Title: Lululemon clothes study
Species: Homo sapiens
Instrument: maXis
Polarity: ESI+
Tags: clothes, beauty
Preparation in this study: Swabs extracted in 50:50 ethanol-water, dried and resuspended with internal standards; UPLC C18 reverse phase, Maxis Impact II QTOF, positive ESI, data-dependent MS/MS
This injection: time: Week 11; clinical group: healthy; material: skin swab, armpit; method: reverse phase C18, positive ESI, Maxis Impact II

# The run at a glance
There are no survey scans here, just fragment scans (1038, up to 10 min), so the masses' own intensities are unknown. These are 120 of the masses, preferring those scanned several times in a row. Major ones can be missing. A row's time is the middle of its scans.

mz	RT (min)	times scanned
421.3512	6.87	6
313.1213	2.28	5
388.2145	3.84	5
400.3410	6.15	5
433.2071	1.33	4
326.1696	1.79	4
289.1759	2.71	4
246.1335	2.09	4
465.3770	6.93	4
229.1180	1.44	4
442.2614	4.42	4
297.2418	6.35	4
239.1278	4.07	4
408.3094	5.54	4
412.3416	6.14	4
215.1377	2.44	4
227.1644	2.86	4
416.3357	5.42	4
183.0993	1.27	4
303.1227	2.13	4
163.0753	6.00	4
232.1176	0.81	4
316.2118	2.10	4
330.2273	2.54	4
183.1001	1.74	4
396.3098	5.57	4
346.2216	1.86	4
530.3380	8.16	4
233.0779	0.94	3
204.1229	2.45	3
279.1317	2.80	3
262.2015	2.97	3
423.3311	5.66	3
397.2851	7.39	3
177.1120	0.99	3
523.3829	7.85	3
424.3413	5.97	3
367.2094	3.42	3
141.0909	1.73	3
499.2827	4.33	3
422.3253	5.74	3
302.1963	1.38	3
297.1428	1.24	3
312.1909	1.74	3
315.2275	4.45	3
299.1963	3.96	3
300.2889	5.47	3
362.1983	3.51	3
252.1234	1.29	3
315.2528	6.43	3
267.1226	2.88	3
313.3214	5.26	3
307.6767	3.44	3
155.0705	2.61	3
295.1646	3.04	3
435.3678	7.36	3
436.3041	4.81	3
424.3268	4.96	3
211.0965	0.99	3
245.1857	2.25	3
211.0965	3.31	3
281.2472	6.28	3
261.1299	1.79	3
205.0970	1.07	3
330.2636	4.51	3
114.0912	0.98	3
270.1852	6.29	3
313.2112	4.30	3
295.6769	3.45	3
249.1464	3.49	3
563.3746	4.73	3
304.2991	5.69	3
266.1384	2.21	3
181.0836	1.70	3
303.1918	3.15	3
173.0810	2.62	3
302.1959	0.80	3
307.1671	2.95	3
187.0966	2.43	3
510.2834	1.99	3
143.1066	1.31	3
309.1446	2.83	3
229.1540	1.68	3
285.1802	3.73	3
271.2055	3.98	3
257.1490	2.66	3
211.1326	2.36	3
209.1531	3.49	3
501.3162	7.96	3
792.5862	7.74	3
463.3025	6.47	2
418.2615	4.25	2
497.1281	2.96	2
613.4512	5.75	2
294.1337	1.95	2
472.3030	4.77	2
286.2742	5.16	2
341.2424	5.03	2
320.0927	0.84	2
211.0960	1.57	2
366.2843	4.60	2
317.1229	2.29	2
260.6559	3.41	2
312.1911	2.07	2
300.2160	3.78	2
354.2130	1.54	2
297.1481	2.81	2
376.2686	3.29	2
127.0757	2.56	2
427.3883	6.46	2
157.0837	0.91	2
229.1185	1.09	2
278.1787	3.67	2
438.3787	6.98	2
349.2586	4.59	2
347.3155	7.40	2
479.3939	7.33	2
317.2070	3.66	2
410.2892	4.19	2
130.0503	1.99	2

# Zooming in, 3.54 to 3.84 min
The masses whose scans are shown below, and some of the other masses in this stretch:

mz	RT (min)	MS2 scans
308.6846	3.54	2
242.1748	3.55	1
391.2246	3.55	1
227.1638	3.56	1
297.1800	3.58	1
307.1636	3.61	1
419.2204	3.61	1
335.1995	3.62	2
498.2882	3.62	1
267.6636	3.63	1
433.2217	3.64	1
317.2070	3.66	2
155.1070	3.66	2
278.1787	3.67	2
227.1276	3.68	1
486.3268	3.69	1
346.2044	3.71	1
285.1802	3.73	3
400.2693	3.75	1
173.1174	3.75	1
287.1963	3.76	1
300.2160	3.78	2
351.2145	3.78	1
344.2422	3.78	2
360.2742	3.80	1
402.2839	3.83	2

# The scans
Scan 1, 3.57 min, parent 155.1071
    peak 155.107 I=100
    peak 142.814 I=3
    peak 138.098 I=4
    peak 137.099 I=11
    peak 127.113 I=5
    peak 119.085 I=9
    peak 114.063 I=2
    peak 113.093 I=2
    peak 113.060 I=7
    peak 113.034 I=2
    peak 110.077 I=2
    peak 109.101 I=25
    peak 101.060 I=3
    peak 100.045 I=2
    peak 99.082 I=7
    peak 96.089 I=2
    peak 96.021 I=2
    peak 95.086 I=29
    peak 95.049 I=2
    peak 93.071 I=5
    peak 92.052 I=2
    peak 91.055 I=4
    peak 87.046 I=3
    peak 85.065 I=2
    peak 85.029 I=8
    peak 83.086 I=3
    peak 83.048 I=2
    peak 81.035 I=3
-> Ion C9H15O2+, likely [M+H]+ of C9H14O2; structure open.
Peak formulas, by exact mass:
81.035 C5H5O+ (C4H10O lost)
83.048 C5H7O+ (C4H8O lost)
83.086 C6H11+ (C3H4O2 lost)
85.029 C4H5O2+ (C5H10 lost)
85.065 C5H9O+ (C4H6O lost)
87.046 C4H7O2+ (C5H8 lost)
91.055 C7H7+
93.071 C7H9+ (C2H6O2 lost)
95.049 C6H7O+ (C3H8O lost)
95.086 C7H11+ (C2H4O2 lost)
99.082 C6H11O+ (C3H4O lost)
101.060 C5H9O2+ (C4H6 lost)
109.101 C8H13+ (CH2O2 lost)
113.060 C6H9O2+ (C3H6 lost)
119.085 C9H11+ (2 H2O lost)
127.113 C8H15O+ (CO lost)
155.107 C9H15O2+ (precursor)
Chance of each structure for C9H14O2 [M+H]+:
5-pent-1-enyloxolan-2-one, CCCC=CC1CCC(=O)O1 (14%)
5-(3-methylbut-1-enyl)oxolan-2-one, CC(C)C=CC1CCC(=O)O1 (4%)
not listed (82%)

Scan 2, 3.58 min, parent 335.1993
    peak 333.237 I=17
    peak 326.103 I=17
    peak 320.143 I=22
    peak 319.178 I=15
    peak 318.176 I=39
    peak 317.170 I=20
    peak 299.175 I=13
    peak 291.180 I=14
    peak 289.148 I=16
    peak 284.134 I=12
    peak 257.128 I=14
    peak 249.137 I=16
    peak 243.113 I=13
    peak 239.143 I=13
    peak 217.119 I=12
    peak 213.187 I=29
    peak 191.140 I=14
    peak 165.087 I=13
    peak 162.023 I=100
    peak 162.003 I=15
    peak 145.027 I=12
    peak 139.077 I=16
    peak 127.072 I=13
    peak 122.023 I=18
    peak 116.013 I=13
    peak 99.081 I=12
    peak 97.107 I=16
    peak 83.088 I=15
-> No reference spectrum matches. Formula candidates: C15H31N2O4S+ 0.44. Losses from the precursor: NH3 to 318.176.

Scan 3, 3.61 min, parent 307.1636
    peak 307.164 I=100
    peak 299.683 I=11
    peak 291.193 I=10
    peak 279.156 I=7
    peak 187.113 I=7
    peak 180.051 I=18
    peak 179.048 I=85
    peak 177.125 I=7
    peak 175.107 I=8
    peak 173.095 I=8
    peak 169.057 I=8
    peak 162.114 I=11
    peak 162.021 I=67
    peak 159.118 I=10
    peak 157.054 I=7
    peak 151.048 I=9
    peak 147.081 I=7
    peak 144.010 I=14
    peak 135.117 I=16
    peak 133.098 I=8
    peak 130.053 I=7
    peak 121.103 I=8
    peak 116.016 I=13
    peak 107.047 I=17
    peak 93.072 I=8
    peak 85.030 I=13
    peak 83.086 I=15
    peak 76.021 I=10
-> Ion formula probably C14H24N2NaO4+. This ion alone may not settle the call.
Peak formulas, by exact mass:
83.086 C6H11+
85.030 C4H5O2+
121.103 C9H13+
135.117 C10H15+
147.081 C10H11O+
159.118 C12H15+
162.114 C7H16NO3+
169.057 C5H10N2NaO3+
175.107 C7H15N2O3+
187.113 C13H15O+
307.164 C14H24N2NaO4+ (precursor)

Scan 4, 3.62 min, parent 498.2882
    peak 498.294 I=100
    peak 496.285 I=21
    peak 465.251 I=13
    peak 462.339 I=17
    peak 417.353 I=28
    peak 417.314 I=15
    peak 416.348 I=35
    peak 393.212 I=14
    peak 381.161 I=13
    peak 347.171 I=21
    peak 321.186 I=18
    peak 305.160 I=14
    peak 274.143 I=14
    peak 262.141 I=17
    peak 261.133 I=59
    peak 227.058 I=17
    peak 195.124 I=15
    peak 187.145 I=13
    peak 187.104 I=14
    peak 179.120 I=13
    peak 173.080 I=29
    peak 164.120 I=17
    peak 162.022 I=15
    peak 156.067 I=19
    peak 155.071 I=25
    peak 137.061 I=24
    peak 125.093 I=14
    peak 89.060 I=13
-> Composition C22H44NO11+; not identified further. This scan alone may not settle the call.
Peak formulas, by exact mass:
89.060 C4H9O2+
137.061 C8H9O2+
155.071 C8H11O3+
156.067 C7H10NO3+
173.080 C8H13O4+
195.124 C8H19O5+
261.133 C12H21O6+
305.160 C14H25O7+
393.212 C18H33O9+
498.294 C22H44NO11+ (precursor)

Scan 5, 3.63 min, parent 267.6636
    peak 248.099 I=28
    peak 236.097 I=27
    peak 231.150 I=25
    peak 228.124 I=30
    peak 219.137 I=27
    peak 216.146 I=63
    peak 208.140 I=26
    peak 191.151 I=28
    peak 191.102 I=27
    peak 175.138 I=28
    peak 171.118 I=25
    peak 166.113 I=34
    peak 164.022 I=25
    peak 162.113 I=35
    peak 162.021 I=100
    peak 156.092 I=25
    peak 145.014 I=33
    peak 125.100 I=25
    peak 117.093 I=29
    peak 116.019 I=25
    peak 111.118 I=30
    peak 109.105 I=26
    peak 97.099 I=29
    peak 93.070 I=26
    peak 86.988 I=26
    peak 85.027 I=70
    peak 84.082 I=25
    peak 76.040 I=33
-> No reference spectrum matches. Formula: undetermined.

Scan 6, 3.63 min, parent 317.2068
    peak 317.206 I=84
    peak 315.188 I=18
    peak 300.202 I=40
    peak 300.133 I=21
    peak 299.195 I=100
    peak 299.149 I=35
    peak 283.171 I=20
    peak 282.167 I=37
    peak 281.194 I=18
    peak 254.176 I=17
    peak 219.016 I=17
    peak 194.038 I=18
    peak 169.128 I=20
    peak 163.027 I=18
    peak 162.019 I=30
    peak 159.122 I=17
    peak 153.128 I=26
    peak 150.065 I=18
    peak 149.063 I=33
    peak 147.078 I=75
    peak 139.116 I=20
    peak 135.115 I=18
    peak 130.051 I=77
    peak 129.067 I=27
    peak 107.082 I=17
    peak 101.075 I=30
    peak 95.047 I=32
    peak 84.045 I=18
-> Ion C15H29N2O5+, likely [M+H]+ of C15H28N2O5; structure open. Class: Carboxylic acids and derivatives.
Peak formulas, by exact mass:
84.045 C4H6NO+
95.047 C6H7O+
107.082 C3H11N2O2+
129.067 C5H9N2O2+
130.051 C5H8NO3+
147.078 C5H11N2O3+
153.128 C10H17O+
254.176 C14H24NO3+ (CH5NO2 lost)
282.167 C15H24NO4+ (H2O + NH3 lost)
299.195 C15H27N2O4+ (H2O lost)
317.206 C15H29N2O5+ (precursor)
Chance of each structure for C15H28N2O5 [M+H]+:
3-hydroxydecanoyl glutamine, CCCCCCCC(O)CC(=O)NC(CCC(N)=O)C(=O)O (in silico) (5%)
not listed (95%)

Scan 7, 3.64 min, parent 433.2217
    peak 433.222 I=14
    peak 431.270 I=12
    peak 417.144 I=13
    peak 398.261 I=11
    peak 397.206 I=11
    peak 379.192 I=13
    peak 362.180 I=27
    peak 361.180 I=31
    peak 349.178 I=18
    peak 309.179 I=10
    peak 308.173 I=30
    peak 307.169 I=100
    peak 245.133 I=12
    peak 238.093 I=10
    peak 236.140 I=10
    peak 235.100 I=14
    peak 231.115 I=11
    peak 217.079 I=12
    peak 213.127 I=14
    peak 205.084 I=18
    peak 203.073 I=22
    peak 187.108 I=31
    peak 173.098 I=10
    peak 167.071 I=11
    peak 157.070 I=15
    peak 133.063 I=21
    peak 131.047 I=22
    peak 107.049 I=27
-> Ion formula probably C24H33O7+. This scan alone may not settle the call.
Peak formulas, by exact mass:
107.049 C7H7O+
167.071 C9H11O3+
173.098 C12H13O+
203.073 C12H11O3+
205.084 C12H13O3+
213.127 C15H17O+
231.115 C18H15+
307.169 C21H23O2+
349.178 C23H25O3+
361.180 C24H25O3+
379.192 C24H27O4+ (3 H2O lost)
397.206 C24H29O5+ (2 H2O lost)
433.222 C24H33O7+ (precursor)
Chance of each structure for C24H32O7 [M+H]+:
CCOC(=O)OC1(C(=O)CO)CCC2C3CCC4=CC(=O)C=CC4(C)C3C(O)CC21C (21%)
CCOC(=O)OC1(C(=O)OC)CCC2C3CCC4=CC(=O)C=CC4(C)C3C(O)CC21C (4%)
CCOC(=O)OCC(=O)C1(O)CCC2C3CCC4=CC(=O)C=CC4(C)C3C(O)CC21C (4%)
COCC(=O)OCC(=O)C1(O)CCC2C3CCC4=CC(=O)C=CC4(C)C3C(O)CC21C (3%)
not listed (68%)

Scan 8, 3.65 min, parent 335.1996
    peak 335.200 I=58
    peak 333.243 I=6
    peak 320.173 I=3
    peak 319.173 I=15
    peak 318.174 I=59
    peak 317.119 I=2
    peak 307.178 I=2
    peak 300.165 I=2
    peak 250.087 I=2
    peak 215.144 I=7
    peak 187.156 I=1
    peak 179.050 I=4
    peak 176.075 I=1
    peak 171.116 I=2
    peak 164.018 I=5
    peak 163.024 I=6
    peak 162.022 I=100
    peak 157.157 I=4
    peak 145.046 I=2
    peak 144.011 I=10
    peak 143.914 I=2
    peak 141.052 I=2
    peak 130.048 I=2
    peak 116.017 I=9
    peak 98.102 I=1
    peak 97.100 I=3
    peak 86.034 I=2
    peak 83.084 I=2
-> Ion formula probably C15H31N2O4S+.
Peak formulas, by exact mass:
116.017 C4H6NOS+
144.011 C5H6NO2S+
162.022 C5H8NO3S+
164.018 C8H6NOS+
318.174 C15H28NO4S+ (NH3 lost)
335.200 C15H31N2O4S+ (precursor)

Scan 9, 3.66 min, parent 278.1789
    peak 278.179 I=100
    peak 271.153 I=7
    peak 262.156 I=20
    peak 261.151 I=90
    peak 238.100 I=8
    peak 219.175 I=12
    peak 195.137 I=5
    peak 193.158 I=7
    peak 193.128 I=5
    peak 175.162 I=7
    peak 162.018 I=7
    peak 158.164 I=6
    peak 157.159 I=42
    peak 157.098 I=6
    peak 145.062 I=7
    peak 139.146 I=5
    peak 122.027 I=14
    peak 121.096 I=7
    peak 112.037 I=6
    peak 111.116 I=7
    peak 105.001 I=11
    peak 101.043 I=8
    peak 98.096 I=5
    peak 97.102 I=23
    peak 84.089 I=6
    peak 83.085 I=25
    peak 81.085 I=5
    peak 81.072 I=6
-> Ion C13H28NO3S+, likely [M+H]+ of C13H27NO3S; structure open. Class: Carboxylic acids and derivatives.
Peak formulas, by exact mass:
83.085 C6H11+
97.102 C7H13+
98.096 C6H12N+
101.043 C5H9S+
105.001 C3H5O2S+
111.116 C8H15+
122.027 C3H8NO2S+
157.159 C10H21O+
193.128 C9H21O2S+ (C4H7NO lost)
193.158 C13H21O+
195.137 C12H19O2+
261.151 C13H25O3S+ (NH3 lost)
278.179 C13H28NO3S+ (precursor)
Chance of each structure for C13H27NO3S [M+H]+:
2-amino-3-(10-hydroxydecylsulfanyl)propanoic acid, NC(CSCCCCCCCCCCO)C(=O)O (45%)
CCCCCCCC(CCO)SCC(N)C(=O)O (in silico) (3%)
NC(CS)C(=O)OCCCCCCCCCCO (in silico) (3%)
not listed (49%)

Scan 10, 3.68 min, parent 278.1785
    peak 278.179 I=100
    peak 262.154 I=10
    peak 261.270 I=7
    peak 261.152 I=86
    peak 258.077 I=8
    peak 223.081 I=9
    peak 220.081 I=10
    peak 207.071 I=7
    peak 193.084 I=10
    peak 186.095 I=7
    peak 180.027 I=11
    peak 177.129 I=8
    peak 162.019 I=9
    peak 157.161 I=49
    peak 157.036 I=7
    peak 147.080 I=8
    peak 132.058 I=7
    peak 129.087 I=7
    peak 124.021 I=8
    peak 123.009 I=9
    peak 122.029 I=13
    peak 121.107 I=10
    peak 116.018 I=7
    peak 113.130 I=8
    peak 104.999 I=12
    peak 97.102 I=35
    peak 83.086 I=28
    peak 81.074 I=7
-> Ion C13H28NO3S+, likely [M+H]+ of C13H27NO3S; structure open. Class: Carboxylic acids and derivatives. This scan alone may not settle the call.
Peak formulas, by exact mass:
83.086 C6H11+
97.102 C7H13+
104.999 C3H5O2S+
116.018 C4H6NOS+
122.029 C3H8NO2S+
124.021 C6H6NS+
147.080 C10H11O+
261.152 C13H25O3S+ (NH3 lost)
278.179 C13H28NO3S+ (precursor)
Chance of each structure for C13H27NO3S [M+H]+:
2-amino-3-(10-hydroxydecylsulfanyl)propanoic acid, NC(CSCCCCCCCCCCO)C(=O)O (37%)
CCCCCCCC(CCO)SCC(N)C(=O)O (in silico) (3%)
not listed (60%)

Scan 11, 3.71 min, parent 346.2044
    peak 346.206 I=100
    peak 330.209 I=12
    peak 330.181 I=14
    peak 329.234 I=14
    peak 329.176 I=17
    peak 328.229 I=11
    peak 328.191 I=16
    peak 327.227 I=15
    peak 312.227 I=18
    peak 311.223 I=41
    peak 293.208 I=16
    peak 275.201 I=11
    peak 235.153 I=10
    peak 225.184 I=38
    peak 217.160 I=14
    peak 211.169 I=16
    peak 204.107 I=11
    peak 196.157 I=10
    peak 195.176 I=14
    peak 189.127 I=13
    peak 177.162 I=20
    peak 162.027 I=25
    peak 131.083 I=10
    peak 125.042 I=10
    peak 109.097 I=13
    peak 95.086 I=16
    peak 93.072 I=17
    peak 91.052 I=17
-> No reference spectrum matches. Formula: undetermined. Losses from the precursor: NH3 to 329.176, C5H7NO3 to 217.160.

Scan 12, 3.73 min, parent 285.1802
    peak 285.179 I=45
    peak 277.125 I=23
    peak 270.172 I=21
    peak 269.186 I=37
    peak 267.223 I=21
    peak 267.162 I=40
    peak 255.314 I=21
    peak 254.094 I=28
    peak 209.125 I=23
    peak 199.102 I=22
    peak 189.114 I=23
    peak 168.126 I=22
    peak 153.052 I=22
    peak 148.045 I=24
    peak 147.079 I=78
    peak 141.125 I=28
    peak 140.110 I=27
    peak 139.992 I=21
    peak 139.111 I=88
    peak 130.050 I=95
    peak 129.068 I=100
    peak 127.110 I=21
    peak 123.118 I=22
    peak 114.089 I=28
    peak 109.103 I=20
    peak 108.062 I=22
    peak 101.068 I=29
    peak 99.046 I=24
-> Ion C14H25N2O4+, likely [M+H]+ of C14H24N2O4; structure open. Much of the strong signal is not assigned to this ion.

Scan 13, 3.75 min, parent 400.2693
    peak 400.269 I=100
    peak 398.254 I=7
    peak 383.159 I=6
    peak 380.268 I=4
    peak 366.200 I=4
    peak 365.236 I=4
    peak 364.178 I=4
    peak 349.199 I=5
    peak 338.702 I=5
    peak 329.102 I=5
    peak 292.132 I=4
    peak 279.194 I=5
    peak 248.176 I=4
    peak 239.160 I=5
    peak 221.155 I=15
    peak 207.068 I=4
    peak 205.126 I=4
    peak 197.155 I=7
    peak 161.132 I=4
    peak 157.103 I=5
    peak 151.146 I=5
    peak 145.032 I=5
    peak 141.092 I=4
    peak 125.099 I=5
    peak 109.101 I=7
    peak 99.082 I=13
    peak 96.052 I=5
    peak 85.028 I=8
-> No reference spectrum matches. Formula: undetermined. Losses from the precursor: H2O + NH3 to 365.236. By mass alone: 99.082 C6H11O+.

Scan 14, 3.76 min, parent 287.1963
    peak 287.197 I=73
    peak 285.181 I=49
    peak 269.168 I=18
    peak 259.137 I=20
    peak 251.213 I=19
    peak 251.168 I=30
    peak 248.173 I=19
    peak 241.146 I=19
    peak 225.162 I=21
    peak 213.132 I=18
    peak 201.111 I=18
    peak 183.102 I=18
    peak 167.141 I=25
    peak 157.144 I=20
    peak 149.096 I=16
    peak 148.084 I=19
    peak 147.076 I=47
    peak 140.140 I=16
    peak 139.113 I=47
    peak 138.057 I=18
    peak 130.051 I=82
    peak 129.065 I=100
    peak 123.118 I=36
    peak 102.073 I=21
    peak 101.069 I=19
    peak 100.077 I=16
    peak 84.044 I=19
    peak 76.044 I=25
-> Ion C14H27N2O4+, likely [M+H]+ of C14H26N2O4; structure open. Class: Carboxylic acids and derivatives.
Peak formulas, by exact mass:
84.044 C4H6NO+
100.077 C5H10NO+
123.118 C9H15+
129.065 C5H9N2O2+
130.051 C5H8NO3+
139.113 C9H15O+
147.076 C5H11N2O3+
149.096 C10H13O+
167.141 C11H19O+
183.102 C10H15O3+
201.111 C10H17O4+ (C4H10N2 lost)
225.162 C12H21N2O2+ (C2H6O2 lost)
241.146 C13H21O4+ (CH6N2 lost)
287.197 C14H27N2O4+ (precursor)
Chance of each structure for C14H26N2O4 [M+H]+:
5-amino-2-(nonanoylamino)-5-oxopentanoic acid, CCCCCCCCC(=O)NC(CCC(N)=O)C(=O)O (in silico) (8%)
5-amino-2-(3-methyloctanoylamino)-5-oxopentanoic acid, CCCCCC(C)CC(=O)NC(CCC(N)=O)C(=O)O (in silico) (4%)
not listed (88%)

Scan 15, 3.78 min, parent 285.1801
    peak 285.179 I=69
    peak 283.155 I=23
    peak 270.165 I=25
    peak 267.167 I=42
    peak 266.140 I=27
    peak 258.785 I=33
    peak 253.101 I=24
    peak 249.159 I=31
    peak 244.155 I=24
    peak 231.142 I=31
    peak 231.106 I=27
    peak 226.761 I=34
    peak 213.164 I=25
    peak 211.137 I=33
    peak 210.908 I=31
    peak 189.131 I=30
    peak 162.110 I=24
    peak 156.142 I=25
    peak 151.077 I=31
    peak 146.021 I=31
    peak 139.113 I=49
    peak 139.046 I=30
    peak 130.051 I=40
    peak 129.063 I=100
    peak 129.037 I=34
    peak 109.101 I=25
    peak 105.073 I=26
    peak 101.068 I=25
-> Composition C14H25N2O4+; not identified further. This scan alone may not settle the call. Much of the strong signal is not assigned to this ion.

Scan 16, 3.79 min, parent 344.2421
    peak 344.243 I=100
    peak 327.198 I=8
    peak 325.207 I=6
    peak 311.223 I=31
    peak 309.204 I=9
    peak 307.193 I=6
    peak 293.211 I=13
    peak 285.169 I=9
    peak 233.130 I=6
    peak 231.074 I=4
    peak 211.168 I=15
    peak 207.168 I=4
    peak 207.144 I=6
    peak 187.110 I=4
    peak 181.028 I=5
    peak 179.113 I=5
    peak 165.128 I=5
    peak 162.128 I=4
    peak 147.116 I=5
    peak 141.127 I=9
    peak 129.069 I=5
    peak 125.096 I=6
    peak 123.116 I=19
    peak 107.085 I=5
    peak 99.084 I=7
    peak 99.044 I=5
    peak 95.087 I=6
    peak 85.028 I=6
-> Ion formula probably C18H34NO5+. This scan alone may not settle the call.

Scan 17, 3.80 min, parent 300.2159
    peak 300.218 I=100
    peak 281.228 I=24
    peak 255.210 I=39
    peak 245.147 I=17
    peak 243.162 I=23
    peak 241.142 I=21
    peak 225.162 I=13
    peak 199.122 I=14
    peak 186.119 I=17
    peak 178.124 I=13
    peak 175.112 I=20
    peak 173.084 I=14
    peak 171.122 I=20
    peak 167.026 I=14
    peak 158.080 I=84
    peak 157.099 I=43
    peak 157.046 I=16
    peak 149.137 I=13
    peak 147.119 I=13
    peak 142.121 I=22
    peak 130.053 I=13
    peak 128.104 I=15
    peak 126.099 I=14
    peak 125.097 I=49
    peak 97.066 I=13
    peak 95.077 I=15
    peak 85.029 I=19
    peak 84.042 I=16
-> Ion formula probably C16H30NO4+. This scan alone may not settle the call.

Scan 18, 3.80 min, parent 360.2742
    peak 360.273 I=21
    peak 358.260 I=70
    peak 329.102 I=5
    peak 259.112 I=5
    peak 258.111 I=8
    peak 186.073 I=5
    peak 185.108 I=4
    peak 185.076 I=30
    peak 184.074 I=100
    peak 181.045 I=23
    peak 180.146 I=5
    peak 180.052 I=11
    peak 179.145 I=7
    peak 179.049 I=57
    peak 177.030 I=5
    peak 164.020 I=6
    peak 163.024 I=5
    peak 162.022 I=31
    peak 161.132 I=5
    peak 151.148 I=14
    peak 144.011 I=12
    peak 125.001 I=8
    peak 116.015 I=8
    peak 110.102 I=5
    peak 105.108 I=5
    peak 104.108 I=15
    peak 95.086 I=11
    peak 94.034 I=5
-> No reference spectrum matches. Formula: undetermined. By mass alone: 104.108 C5H14NO+, 95.086 C7H11+.

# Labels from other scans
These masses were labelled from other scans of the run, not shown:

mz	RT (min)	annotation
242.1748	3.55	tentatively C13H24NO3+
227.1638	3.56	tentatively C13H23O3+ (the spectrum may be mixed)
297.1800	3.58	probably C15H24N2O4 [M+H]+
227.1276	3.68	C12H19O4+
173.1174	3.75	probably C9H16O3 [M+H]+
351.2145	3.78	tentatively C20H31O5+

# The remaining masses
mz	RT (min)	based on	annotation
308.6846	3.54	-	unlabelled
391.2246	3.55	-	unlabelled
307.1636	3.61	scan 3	tentatively C14H24N2NaO4+
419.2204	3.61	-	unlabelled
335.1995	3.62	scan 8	tentatively C15H31N2O4S+
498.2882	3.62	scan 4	probably C22H44NO11+
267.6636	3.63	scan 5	unlabelled
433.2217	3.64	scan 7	tentatively C24H33O7+
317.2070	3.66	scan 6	probably C15H28N2O5 [M+H]+
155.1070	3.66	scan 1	probably C9H14O2 [M+H]+
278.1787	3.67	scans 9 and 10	probably C13H27NO3S [M+H]+
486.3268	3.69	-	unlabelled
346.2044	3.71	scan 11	unlabelled
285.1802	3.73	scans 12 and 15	probably C14H24N2O4 [M+H]+ (the spectrum may be mixed)
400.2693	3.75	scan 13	unlabelled
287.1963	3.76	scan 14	probably C14H26N2O4 [M+H]+
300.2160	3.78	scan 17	tentatively C16H30NO4+
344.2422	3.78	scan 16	tentatively C18H34NO5+
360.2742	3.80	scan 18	unlabelled
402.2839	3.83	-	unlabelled